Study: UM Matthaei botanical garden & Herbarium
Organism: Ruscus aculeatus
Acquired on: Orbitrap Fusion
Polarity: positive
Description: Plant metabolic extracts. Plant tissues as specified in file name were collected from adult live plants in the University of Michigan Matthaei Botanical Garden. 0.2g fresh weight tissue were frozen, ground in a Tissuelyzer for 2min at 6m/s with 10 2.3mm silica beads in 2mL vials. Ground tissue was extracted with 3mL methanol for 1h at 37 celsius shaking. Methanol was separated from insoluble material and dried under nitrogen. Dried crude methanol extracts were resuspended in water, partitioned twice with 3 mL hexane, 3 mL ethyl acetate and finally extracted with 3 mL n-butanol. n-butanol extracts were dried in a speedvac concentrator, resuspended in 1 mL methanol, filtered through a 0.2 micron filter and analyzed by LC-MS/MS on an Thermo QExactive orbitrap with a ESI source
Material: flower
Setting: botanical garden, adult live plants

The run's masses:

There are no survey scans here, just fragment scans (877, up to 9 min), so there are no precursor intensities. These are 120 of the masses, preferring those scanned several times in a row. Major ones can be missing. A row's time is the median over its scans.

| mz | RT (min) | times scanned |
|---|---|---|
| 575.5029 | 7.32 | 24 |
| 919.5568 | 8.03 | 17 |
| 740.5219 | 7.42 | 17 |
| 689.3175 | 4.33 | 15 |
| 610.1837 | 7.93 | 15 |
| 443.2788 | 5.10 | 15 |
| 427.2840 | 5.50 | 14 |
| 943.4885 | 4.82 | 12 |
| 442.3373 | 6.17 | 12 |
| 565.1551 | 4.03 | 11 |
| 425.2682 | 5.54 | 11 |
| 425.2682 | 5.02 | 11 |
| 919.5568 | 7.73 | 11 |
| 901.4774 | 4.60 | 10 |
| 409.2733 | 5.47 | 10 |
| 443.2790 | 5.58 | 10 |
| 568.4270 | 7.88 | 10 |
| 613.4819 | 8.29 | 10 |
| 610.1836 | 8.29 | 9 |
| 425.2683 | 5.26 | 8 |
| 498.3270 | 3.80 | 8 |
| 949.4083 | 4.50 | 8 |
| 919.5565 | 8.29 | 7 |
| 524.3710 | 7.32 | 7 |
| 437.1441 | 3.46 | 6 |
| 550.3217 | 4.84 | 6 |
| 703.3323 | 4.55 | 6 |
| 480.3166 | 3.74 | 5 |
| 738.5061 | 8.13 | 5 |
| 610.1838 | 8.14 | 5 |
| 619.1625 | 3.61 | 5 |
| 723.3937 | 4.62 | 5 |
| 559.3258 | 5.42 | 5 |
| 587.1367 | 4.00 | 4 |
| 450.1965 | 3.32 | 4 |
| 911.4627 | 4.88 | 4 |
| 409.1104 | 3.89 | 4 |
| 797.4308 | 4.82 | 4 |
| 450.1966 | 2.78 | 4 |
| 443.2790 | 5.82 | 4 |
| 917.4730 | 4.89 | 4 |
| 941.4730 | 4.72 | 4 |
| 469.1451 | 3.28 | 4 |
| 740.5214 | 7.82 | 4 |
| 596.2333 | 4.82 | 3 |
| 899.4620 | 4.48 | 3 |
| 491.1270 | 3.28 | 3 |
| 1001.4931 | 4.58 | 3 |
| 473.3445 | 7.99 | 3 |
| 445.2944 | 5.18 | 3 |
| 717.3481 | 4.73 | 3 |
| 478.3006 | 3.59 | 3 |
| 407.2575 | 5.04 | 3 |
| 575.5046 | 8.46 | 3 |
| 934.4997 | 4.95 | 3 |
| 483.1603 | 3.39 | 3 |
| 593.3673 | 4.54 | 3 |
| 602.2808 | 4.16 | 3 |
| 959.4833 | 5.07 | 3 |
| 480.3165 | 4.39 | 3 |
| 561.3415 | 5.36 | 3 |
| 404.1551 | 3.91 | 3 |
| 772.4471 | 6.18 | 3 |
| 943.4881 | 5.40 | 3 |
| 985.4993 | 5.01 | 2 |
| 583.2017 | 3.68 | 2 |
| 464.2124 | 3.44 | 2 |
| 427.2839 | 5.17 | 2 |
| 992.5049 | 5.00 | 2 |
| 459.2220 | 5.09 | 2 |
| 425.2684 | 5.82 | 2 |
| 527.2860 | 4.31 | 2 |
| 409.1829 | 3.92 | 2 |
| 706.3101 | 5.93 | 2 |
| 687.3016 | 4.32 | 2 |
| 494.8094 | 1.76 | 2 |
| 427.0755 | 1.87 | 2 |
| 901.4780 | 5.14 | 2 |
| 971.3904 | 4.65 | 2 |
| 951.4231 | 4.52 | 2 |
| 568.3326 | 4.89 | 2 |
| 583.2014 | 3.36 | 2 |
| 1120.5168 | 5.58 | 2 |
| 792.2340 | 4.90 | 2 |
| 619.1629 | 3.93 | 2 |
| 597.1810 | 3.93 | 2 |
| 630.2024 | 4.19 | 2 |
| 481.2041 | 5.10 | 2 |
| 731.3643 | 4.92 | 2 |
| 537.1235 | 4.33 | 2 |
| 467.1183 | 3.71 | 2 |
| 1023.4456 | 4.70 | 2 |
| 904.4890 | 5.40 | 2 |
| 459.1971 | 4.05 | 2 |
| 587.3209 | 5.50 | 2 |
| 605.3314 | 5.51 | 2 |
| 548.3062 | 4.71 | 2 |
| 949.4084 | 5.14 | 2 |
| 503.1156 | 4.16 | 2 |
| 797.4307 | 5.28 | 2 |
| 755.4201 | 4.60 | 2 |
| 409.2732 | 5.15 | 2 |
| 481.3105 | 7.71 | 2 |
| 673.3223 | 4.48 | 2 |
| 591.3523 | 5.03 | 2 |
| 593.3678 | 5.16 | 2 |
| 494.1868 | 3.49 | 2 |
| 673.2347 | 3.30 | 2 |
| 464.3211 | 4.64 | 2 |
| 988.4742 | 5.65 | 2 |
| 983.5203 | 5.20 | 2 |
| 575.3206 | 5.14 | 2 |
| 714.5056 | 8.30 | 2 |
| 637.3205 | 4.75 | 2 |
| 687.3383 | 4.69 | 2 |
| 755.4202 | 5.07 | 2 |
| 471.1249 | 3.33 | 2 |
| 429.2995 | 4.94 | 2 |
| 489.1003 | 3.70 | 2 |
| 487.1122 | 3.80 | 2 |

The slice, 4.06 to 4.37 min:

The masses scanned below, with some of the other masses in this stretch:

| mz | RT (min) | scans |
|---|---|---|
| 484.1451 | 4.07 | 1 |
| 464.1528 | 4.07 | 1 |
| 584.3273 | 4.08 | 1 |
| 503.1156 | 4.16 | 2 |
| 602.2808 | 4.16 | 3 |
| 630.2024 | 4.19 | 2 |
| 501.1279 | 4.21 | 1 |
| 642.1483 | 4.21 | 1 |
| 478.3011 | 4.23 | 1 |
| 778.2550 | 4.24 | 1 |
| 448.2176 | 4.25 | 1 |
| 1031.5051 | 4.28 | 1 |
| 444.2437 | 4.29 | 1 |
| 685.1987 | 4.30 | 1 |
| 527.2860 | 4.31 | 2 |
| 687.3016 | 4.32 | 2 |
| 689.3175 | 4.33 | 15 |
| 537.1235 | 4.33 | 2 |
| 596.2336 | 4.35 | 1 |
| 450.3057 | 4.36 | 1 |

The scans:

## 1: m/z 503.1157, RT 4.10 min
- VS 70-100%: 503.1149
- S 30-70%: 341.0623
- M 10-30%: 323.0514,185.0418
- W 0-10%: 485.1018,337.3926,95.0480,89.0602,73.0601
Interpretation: C22H24NaO12+; most likely C22H24O12 as [M+Na]+. No structure assigned.
Peaks:
- m/z 503.1149 C22H24NaO12+ precursor
- m/z 341.0623 C16H14NaO7+
- m/z 185.0418 C6H10NaO5+
- m/z 89.0602 C4H9O2+

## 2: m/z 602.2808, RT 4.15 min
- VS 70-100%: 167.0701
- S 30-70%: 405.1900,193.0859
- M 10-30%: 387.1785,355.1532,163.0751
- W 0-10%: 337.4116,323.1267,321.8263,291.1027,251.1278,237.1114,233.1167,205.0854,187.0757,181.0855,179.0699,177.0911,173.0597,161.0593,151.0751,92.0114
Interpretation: [M+NH4]+ of C28H40O13; a weak lead is COc1cc(CC(CO)C(COC2OC(CO)C(O)C(O)C2O)Cc2cc(OC)c(O)c(OC)c2)cc(OC)c1O or something close to it. Class: Lignan glycosides.
Peaks:
- m/z 405.1900 C22H29O7+
- m/z 237.1114 C13H17O4+
- m/z 233.1167 C14H17O3+
- m/z 193.0859 C11H13O3+
- m/z 181.0855 C10H13O3+
- m/z 179.0699 C10H11O3+
- m/z 177.0911 C11H13O2+
- m/z 167.0701 C9H11O3+
- m/z 163.0751 C10H11O2+
- m/z 161.0593 C10H9O2+
- m/z 151.0751 C9H11O2+
Structure candidates for C28H40O13 [M+NH4]+, most likely first:
- COc1cc(CC(CO)C(COC2OC(CO)C(O)C(O)C2O)Cc2cc(OC)c(O)c(OC)c2)cc(OC)c1O, p=23%
- COCC(Cc1cc(OC)c(O)c(OC)c1)C(COC1OC(CO)C(O)C(O)C1O)Cc1cc(O)c(O)c(OC)c1, p=4%
- COc1cc(CC(CO)C(CO)Cc2cc(OC)c(OC3OC(CO)C(O)C(O)C3O)c(OC)c2)cc(OC)c1O, p=3%
- other, p=70%

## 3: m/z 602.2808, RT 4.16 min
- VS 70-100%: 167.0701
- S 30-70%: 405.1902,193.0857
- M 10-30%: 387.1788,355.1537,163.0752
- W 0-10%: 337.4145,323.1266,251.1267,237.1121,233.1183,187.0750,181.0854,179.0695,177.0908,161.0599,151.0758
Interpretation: [M+NH4]+ of C28H40O13; a weak lead is COc1cc(CC(CO)C(COC2OC(CO)C(O)C(O)C2O)Cc2cc(OC)c(O)c(OC)c2)cc(OC)c1O or something close to it. Class: Lignan glycosides.
Peaks:
- m/z 405.1902 C22H29O7+
- m/z 237.1121 C13H17O4+
- m/z 233.1183 C14H17O3+
- m/z 193.0857 C11H13O3+
- m/z 181.0854 C10H13O3+
- m/z 179.0695 C10H11O3+
- m/z 177.0908 C11H13O2+
- m/z 167.0701 C9H11O3+
- m/z 163.0752 C10H11O2+
Structure candidates for C28H40O13 [M+NH4]+, most likely first:
- COc1cc(CC(CO)C(COC2OC(CO)C(O)C(O)C2O)Cc2cc(OC)c(O)c(OC)c2)cc(OC)c1O, p=23%
- COCC(Cc1cc(OC)c(O)c(OC)c1)C(COC1OC(CO)C(O)C(O)C1O)Cc1cc(O)c(O)c(OC)c1, p=4%
- COc1cc(CC(CO)C(CO)Cc2cc(OC)c(OC3OC(CO)C(O)C(O)C3O)c(OC)c2)cc(OC)c1O, p=3%
- other, p=70%

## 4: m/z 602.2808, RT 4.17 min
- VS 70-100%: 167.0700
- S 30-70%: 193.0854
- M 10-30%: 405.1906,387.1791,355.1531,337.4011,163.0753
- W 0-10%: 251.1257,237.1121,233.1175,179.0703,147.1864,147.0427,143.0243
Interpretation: [M+NH4]+ of C28H40O13; a weak lead is COc1cc(CC(CO)C(COC2OC(CO)C(O)C(O)C2O)Cc2cc(OC)c(O)c(OC)c2)cc(OC)c1O or something close to it. Class: Lignan glycosides.
Peaks:
- m/z 405.1906 C22H29O7+
- m/z 237.1121 C13H17O4+
- m/z 233.1175 C14H17O3+
- m/z 193.0854 C11H13O3+
- m/z 179.0703 C10H11O3+
- m/z 167.0700 C9H11O3+
- m/z 163.0753 C10H11O2+
Structure candidates for C28H40O13 [M+NH4]+, most likely first:
- COc1cc(CC(CO)C(COC2OC(CO)C(O)C(O)C2O)Cc2cc(OC)c(O)c(OC)c2)cc(OC)c1O, p=23%
- COCC(Cc1cc(OC)c(O)c(OC)c1)C(COC1OC(CO)C(O)C(O)C1O)Cc1cc(O)c(O)c(OC)c1, p=4%
- COc1cc(CC(CO)C(CO)Cc2cc(OC)c(OC3OC(CO)C(O)C(O)C3O)c(OC)c2)cc(OC)c1O, p=3%
- other, p=70%

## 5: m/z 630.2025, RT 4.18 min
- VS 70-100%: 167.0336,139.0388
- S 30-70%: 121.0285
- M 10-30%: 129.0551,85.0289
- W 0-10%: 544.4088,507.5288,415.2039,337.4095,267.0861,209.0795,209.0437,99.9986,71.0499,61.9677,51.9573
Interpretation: C27H36NO16+; most likely C27H32O16 as [M+NH4]+. No structure assigned.
Peaks:
- m/z 209.0437 C10H9O5+
- m/z 167.0336 C8H7O4+
- m/z 139.0388 C7H7O3+
- m/z 129.0551 C6H9O3+
- m/z 121.0285 C7H5O2+
- m/z 85.0289 C4H5O2+
- m/z 71.0499 C4H7O+
Structure candidates for C27H32O16 [M+NH4]+, most likely first:
- CC1OC(OCC2OC(OC3=C(c4cc(O)c(O)c(O)c4)OC4C=C(O)C=C(O)C4=C3)C(O)C(O)C2O)C(O)C(O)C1O, p=10%
- CC1OC(OCC2OC(OC3=C(c4ccc(O)c(O)c4)Oc4cc(O)cc(O)c4C3O)C(O)C(O)C2O)C(O)C(O)C1O, p=7%
- other, p=83%

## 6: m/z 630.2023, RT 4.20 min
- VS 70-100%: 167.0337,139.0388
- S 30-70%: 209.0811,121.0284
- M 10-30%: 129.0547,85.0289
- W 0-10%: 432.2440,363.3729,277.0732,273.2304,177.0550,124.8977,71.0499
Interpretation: C27H36NO16+; most likely C27H32O16 as [M+NH4]+. No structure assigned.
Peaks:
- m/z 209.0811 C11H13O4+
- m/z 177.0550 C10H9O3+
- m/z 167.0337 C8H7O4+
- m/z 139.0388 C7H7O3+
- m/z 129.0547 C6H9O3+
- m/z 121.0284 C7H5O2+
- m/z 85.0289 C4H5O2+
- m/z 71.0499 C4H7O+
Structure candidates for C27H32O16 [M+NH4]+, most likely first:
- CC1OC(OCC2OC(OC3=C(c4cc(O)c(O)c(O)c4)OC4C=C(O)C=C(O)C4=C3)C(O)C(O)C2O)C(O)C(O)C1O, p=10%
- CC1OC(OCC2OC(OC3=C(c4ccc(O)c(O)c4)Oc4cc(O)cc(O)c4C3O)C(O)C(O)C2O)C(O)C(O)C1O, p=7%
- other, p=83%

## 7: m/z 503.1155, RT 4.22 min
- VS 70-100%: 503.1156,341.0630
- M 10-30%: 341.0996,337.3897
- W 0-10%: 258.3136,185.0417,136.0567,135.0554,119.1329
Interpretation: Ion formula probably C22H24NaO12+.
Peaks:
- m/z 503.1156 C22H24NaO12+ precursor
- m/z 341.0996 C17H18NaO6+
- m/z 341.0630 C16H14NaO7+
- m/z 185.0417 C6H10NaO5+

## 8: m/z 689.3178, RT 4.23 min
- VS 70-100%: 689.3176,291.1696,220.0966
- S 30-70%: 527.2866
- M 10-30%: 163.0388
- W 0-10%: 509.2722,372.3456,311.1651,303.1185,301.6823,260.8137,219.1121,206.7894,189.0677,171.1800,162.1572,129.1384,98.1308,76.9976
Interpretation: C37H45N4O9+; most likely C37H44N4O9 as [M+H]+. No structure assigned. Class: Cinnamic acids and derivatives.
Peaks:
- m/z 689.3176 C37H45N4O9+ precursor
- m/z 527.2866 C28H39N4O6+
- m/z 311.1651 C20H23O3+
- m/z 303.1185 C12H19N2O7+
- m/z 291.1696 C16H23N2O3+
- m/z 220.0966 C12H14NO3+
- m/z 219.1121 C12H15N2O2+
- m/z 163.0388 C9H7O3+
- m/z 129.1384 C7H17N2+
Structure candidates for C37H44N4O9 [M+H]+, most likely first:
- NCCCN(CCCCN(CCCNC(=O)C=Cc1ccc(O)c(O)c1)C(=O)C=Cc1ccc(O)c(O)c1)C(=O)C=Cc1ccc(O)c(O)c1, p=16%
- O=C(C=Cc1ccc(O)c(O)c1)NCCCNCCCCN(CCCNC(=O)C=Cc1ccc(O)c(O)c1)C(=O)C=Cc1ccc(O)c(O)c1 (in silico), p=15%
- NCCCNCCCCNCCC(C(=O)C=Cc1ccc(O)c(O)c1)N(C(=O)C=Cc1ccc(O)c(O)c1)C(=O)C=Cc1ccc(O)c(O)c1, p=7%
- other, p=62%

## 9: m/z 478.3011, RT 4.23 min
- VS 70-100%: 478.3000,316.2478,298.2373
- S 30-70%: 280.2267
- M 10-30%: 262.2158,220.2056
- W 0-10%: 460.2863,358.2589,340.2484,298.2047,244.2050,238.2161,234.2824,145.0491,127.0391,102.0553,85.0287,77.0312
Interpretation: Ion formula probably C23H44NO9+.
Peaks:
- m/z 478.3000 C23H44NO9+ precursor
- m/z 316.2478 C17H34NO4+
- m/z 298.2373 C17H32NO3+
- m/z 280.2267 C17H30NO2+
- m/z 262.2158 C17H28NO+
- m/z 238.2161 C15H28NO+
- m/z 220.2056 C15H26N+
- m/z 145.0491 C6H9O4+
- m/z 102.0553 C4H8NO2+
- m/z 85.0287 C4H5O2+

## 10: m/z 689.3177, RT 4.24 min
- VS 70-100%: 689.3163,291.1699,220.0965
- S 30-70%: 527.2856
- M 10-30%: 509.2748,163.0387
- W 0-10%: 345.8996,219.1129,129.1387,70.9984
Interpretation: C37H45N4O9+; most likely C37H44N4O9 as [M+H]+. No structure assigned. Class: Cinnamic acids and derivatives.
Peaks:
- m/z 689.3163 C37H45N4O9+ precursor
- m/z 527.2856 C28H39N4O6+
- m/z 291.1699 C16H23N2O3+
- m/z 220.0965 C12H14NO3+
- m/z 219.1129 C12H15N2O2+
- m/z 163.0387 C9H7O3+
- m/z 129.1387 C7H17N2+
Structure candidates for C37H44N4O9 [M+H]+, most likely first:
- NCCCN(CCCCN(CCCNC(=O)C=Cc1ccc(O)c(O)c1)C(=O)C=Cc1ccc(O)c(O)c1)C(=O)C=Cc1ccc(O)c(O)c1, p=16%
- O=C(C=Cc1ccc(O)c(O)c1)NCCCNCCCCN(CCCNC(=O)C=Cc1ccc(O)c(O)c1)C(=O)C=Cc1ccc(O)c(O)c1 (in silico), p=15%
- NCCCNCCCCNCCC(C(=O)C=Cc1ccc(O)c(O)c1)N(C(=O)C=Cc1ccc(O)c(O)c1)C(=O)C=Cc1ccc(O)c(O)c1, p=7%
- other, p=62%

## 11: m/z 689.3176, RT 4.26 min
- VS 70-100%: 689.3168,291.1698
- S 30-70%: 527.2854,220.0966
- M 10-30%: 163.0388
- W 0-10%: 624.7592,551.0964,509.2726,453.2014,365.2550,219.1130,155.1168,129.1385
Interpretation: C37H45N4O9+; most likely C37H44N4O9 as [M+H]+. No structure assigned.
Peaks:
- m/z 689.3168 C37H45N4O9+ precursor
- m/z 527.2854 C28H39N4O6+
- m/z 453.2014 C25H29N2O6+
- m/z 365.2550 C19H33N4O3+
- m/z 291.1698 C16H23N2O3+
- m/z 220.0966 C12H14NO3+
- m/z 219.1130 C12H15N2O2+
- m/z 163.0388 C9H7O3+
- m/z 129.1385 C7H17N2+
Structure candidates for C37H44N4O9 [M+H]+, most likely first:
- NCCCN(CCCCN(CCCNC(=O)C=Cc1ccc(O)c(O)c1)C(=O)C=Cc1ccc(O)c(O)c1)C(=O)C=Cc1ccc(O)c(O)c1, p=16%
- O=C(C=Cc1ccc(O)c(O)c1)NCCCNCCCCN(CCCNC(=O)C=Cc1ccc(O)c(O)c1)C(=O)C=Cc1ccc(O)c(O)c1 (in silico), p=15%
- NCCCNCCCCNCCC(C(=O)C=Cc1ccc(O)c(O)c1)N(C(=O)C=Cc1ccc(O)c(O)c1)C(=O)C=Cc1ccc(O)c(O)c1, p=7%
- other, p=62%

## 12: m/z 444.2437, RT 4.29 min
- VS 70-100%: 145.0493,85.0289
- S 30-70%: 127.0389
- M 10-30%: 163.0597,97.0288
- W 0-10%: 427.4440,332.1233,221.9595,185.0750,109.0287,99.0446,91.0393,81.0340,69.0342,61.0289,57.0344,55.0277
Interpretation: C18H38NO11+; most likely C18H34O11 as [M+NH4]+. No structure assigned. Class: Fatty Acyls.
Peaks:
- m/z 163.0597 C6H11O5+
- m/z 145.0493 C6H9O4+
- m/z 127.0389 C6H7O3+
- m/z 97.0288 C5H5O2+
- m/z 91.0393 C3H7O3+
- m/z 85.0289 C4H5O2+
- m/z 69.0342 C4H5O+
Structure candidates for C18H34O11 [M+NH4]+, most likely first:
- CCCCCCOC1OC(CO)C(OC2OC(CO)C(O)C(O)C2O)C(O)C1O, p=25%
- CCCCCCOC1OC(COC2OC(CO)C(O)C(O)C2O)C(O)C(O)C1O, p=4%
- other, p=71%

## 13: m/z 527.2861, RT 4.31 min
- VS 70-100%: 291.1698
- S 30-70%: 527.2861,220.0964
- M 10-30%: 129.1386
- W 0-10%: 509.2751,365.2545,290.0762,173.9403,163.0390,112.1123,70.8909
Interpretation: Tentatively O=C(C=Cc1ccc(O)c(O)c1)NCCCNCCCCNCCCNC(=O)C=Cc1ccc(O)c(O)c1 (C28H38N4O6, [M+H]+). Class: Cinnamic acids and derivatives.
Peaks:
- m/z 527.2861 C28H39N4O6+ precursor
- m/z 365.2545 C19H33N4O3+
- m/z 291.1698 C16H23N2O3+
- m/z 220.0964 C12H14NO3+
- m/z 163.0390 C9H7O3+
- m/z 129.1386 C7H17N2+
Structure candidates for C28H38N4O6 [M+H]+, most likely first:
- O=C(C=Cc1ccc(O)c(O)c1)NCCCNCCCCNCCCNC(=O)C=Cc1ccc(O)c(O)c1, p=62%
- NCCCNCCCCN(CCCNC(=O)C=Cc1ccc(O)c(O)c1)C(=O)C=Cc1ccc(O)c(O)c1, p=4%
- NCCCN(CCCCN(CCCN)C(=O)C=Cc1ccc(O)c(O)c1)C(=O)C=Cc1ccc(O)c(O)c1, p=4%
- other, p=30%

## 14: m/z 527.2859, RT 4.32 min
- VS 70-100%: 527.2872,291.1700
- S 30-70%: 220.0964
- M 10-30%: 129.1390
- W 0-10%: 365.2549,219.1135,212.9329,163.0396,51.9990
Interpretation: Tentatively O=C(C=Cc1ccc(O)c(O)c1)NCCCNCCCCNCCCNC(=O)C=Cc1ccc(O)c(O)c1 (C28H38N4O6, [M+H]+). Class: Cinnamic acids and derivatives.
Peaks:
- m/z 527.2872 C28H39N4O6+ precursor
- m/z 365.2549 C19H33N4O3+
- m/z 291.1700 C16H23N2O3+
- m/z 220.0964 C12H14NO3+
- m/z 219.1135 C12H15N2O2+
- m/z 163.0396 C9H7O3+
- m/z 129.1390 C7H17N2+
Structure candidates for C28H38N4O6 [M+H]+, most likely first:
- O=C(C=Cc1ccc(O)c(O)c1)NCCCNCCCCNCCCNC(=O)C=Cc1ccc(O)c(O)c1, p=62%
- NCCCNCCCCN(CCCNC(=O)C=Cc1ccc(O)c(O)c1)C(=O)C=Cc1ccc(O)c(O)c1, p=4%
- NCCCN(CCCCN(CCCN)C(=O)C=Cc1ccc(O)c(O)c1)C(=O)C=Cc1ccc(O)c(O)c1, p=4%
- other, p=30%

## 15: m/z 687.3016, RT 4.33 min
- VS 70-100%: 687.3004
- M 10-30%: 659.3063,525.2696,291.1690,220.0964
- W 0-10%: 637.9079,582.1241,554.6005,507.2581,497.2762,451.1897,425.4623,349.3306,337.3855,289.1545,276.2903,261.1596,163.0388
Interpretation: Neutral losses: CO to 659.3063.

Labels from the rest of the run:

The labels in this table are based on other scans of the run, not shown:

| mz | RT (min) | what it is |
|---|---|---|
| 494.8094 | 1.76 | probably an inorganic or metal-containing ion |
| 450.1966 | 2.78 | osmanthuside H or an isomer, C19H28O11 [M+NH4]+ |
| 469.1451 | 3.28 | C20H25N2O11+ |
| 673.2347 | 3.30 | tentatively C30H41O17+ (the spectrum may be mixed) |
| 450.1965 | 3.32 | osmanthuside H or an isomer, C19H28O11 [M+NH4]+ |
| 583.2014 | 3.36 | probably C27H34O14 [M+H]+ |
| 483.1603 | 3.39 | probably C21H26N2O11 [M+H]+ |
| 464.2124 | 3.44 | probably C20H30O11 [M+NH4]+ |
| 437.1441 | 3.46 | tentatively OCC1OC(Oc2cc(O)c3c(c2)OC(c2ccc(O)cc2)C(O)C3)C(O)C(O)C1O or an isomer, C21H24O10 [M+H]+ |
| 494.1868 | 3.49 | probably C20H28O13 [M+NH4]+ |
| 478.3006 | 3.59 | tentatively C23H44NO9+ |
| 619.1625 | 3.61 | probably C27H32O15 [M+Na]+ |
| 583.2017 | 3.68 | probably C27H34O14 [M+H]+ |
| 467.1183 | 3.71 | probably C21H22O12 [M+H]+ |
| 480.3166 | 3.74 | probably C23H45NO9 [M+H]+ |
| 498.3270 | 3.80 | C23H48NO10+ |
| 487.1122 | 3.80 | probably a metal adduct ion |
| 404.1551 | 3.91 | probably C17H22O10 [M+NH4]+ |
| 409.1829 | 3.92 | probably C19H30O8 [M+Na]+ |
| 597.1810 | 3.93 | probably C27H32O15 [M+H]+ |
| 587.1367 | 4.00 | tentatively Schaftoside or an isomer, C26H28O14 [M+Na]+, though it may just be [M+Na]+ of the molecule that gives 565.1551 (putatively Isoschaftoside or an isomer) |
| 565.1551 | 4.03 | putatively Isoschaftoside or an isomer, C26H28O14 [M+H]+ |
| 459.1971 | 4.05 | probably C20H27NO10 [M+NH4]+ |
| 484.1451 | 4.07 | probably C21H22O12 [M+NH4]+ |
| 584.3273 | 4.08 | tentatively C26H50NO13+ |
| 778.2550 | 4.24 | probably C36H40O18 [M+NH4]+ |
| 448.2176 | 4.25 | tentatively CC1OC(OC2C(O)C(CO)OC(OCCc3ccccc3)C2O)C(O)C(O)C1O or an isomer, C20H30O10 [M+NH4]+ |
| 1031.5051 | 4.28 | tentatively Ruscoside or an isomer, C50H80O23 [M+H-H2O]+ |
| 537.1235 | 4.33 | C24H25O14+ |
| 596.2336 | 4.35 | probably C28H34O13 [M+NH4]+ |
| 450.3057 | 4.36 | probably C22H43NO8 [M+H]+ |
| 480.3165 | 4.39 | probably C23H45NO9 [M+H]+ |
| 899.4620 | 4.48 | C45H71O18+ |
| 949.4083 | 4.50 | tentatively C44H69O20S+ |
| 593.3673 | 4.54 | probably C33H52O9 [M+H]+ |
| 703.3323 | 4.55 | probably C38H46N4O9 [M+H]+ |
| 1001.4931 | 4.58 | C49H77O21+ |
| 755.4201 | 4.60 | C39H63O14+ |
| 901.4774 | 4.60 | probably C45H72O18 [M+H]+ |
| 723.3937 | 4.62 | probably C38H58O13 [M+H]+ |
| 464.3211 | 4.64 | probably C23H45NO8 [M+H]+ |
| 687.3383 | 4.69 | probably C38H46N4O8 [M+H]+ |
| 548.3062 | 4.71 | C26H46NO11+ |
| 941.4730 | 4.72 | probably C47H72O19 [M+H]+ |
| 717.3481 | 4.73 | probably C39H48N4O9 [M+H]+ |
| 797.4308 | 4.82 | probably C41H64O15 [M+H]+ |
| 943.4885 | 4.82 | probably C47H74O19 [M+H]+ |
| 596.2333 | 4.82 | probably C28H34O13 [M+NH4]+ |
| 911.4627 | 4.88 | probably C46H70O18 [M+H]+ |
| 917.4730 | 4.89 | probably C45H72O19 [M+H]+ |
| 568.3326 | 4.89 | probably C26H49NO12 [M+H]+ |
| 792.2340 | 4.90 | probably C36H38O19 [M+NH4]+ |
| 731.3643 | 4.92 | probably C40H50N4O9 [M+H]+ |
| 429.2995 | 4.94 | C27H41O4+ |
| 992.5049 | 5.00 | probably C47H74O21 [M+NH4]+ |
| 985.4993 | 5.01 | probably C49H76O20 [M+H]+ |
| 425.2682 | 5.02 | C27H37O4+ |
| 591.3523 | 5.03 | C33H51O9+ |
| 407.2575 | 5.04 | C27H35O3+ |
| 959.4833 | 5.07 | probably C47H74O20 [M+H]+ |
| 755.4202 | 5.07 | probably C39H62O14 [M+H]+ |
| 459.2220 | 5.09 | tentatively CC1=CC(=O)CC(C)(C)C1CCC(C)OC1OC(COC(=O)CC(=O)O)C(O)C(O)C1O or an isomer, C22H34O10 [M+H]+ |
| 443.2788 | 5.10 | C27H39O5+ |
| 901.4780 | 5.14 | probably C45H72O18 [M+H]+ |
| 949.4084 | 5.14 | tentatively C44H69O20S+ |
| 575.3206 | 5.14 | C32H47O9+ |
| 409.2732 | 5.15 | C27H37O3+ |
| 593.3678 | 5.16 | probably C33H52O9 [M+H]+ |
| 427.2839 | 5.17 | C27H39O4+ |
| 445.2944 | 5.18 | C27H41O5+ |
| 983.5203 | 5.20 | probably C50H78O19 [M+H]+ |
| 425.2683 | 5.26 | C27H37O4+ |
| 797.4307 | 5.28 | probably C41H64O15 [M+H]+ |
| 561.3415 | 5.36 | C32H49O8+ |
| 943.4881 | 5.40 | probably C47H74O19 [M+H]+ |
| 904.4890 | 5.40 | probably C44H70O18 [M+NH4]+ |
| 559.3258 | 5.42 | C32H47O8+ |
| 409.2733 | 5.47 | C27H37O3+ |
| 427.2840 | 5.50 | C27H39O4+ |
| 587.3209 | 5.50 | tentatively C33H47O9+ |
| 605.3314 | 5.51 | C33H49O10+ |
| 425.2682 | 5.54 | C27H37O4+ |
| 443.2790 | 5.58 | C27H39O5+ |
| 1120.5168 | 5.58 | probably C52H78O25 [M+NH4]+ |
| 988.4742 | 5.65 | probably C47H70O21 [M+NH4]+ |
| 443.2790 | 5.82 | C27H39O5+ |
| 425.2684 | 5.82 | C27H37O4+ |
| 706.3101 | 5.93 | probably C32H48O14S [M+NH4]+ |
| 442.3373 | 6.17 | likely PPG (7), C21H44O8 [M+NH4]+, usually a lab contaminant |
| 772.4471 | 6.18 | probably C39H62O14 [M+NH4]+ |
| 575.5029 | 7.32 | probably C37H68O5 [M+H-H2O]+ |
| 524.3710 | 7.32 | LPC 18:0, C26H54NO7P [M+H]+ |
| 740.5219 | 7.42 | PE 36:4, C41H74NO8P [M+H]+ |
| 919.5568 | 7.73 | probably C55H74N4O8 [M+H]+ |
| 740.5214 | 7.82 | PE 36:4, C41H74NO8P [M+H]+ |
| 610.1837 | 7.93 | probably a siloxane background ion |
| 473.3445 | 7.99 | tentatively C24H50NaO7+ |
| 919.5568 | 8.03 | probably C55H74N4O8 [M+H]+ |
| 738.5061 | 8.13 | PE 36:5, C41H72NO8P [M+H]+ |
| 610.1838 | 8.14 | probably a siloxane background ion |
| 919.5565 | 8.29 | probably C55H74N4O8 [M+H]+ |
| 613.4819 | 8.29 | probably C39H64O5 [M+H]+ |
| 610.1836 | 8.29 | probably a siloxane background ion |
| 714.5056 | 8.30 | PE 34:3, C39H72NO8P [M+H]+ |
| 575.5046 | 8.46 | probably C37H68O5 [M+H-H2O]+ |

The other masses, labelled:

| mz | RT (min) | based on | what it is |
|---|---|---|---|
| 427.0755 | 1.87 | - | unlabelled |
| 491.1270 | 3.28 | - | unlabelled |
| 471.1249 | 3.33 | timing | probably [M+K]+ of the molecule that gives 450.1965 (osmanthuside H or an isomer) |
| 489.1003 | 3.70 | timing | probably [M+Na]+ of the molecule that gives 467.1183 (C21H22O12) |
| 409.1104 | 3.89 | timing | probably [M+Na]+ of the molecule that gives 404.1551 (C17H22O10) |
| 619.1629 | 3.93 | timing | probably [M+Na]+ of the molecule that gives 597.1810 (C27H32O15) |
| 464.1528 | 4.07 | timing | probably [M+Na]+ of the molecule that gives 459.1971 (C20H27NO10) |
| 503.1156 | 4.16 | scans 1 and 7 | probably C22H24O12 [M+Na]+ |
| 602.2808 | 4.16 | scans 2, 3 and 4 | tentatively COc1cc(CC(CO)C(COC2OC(CO)C(O)C(O)C2O)Cc2cc(OC)c(O)c(OC)c2)cc(OC)c1O or an isomer, C28H40O13 [M+NH4]+ |
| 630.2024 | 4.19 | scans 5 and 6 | probably C27H32O16 [M+NH4]+ |
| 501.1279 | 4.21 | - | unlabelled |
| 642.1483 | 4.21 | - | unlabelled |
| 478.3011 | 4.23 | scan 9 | tentatively C23H44NO9+ |
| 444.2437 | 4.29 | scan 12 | probably C18H34O11 [M+NH4]+ |
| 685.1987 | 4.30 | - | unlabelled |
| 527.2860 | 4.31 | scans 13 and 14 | tentatively O=C(C=Cc1ccc(O)c(O)c1)NCCCNCCCCNCCCNC(=O)C=Cc1ccc(O)c(O)c1, C28H38N4O6 [M+H]+ |
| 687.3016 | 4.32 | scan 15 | unlabelled |
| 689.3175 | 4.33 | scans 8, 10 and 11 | probably C37H44N4O9 [M+H]+ |
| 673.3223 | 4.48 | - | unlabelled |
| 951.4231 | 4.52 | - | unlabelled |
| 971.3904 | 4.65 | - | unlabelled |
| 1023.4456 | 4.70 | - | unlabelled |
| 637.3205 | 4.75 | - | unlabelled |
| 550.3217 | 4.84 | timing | probably [M+H-H2O]+ of the molecule that gives 568.3326 (C26H49NO12) |
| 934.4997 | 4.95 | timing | probably [M+NH4]+ of the molecule that gives 917.4730 (C45H72O19) |
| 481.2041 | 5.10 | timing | probably [M+Na]+ of the molecule that gives 459.2220 (C22H34O10) |
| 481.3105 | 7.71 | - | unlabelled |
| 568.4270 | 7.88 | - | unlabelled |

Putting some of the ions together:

- At 3.32 min, 2 masses probably come from one molecule, osmanthuside H or an isomer (C19H28O11): 450.1965 [M+NH4]+ and 471.1249 [M+K]+.
- At 3.71 min, 2 masses probably come from one molecule, C21H22O12: 467.1183 [M+H]+ and 489.1003 [M+Na]+.
- At 3.91 min, 2 masses probably come from one molecule, C17H22O10: 404.1551 [M+NH4]+ and 409.1104 [M+Na]+.
- At 3.93 min, 2 masses probably come from one molecule, C27H32O15: 597.1810 [M+H]+ and 619.1629 [M+Na]+.
- At 4.05 min, 2 masses probably come from one molecule, C20H27NO10: 459.1971 [M+NH4]+ and 464.1528 [M+Na]+.
- At 4.89 min, 2 masses probably come from one molecule, C45H72O19: 917.4730 [M+H]+ and 934.4997 [M+NH4]+.
- At 4.89 min, 2 masses probably come from one molecule, C26H49NO12: 568.3326 [M+H]+ and 550.3217 [M+H-H2O]+.
- At 5.09 min, 2 masses probably come from one molecule, tentatively CC1=CC(=O)CC(C)(C)C1CCC(C)OC1OC(COC(=O)CC(=O)O)C(O)C(O)C1O or an isomer (C22H34O10): 459.2220 [M+H]+ and 481.2041 [M+Na]+.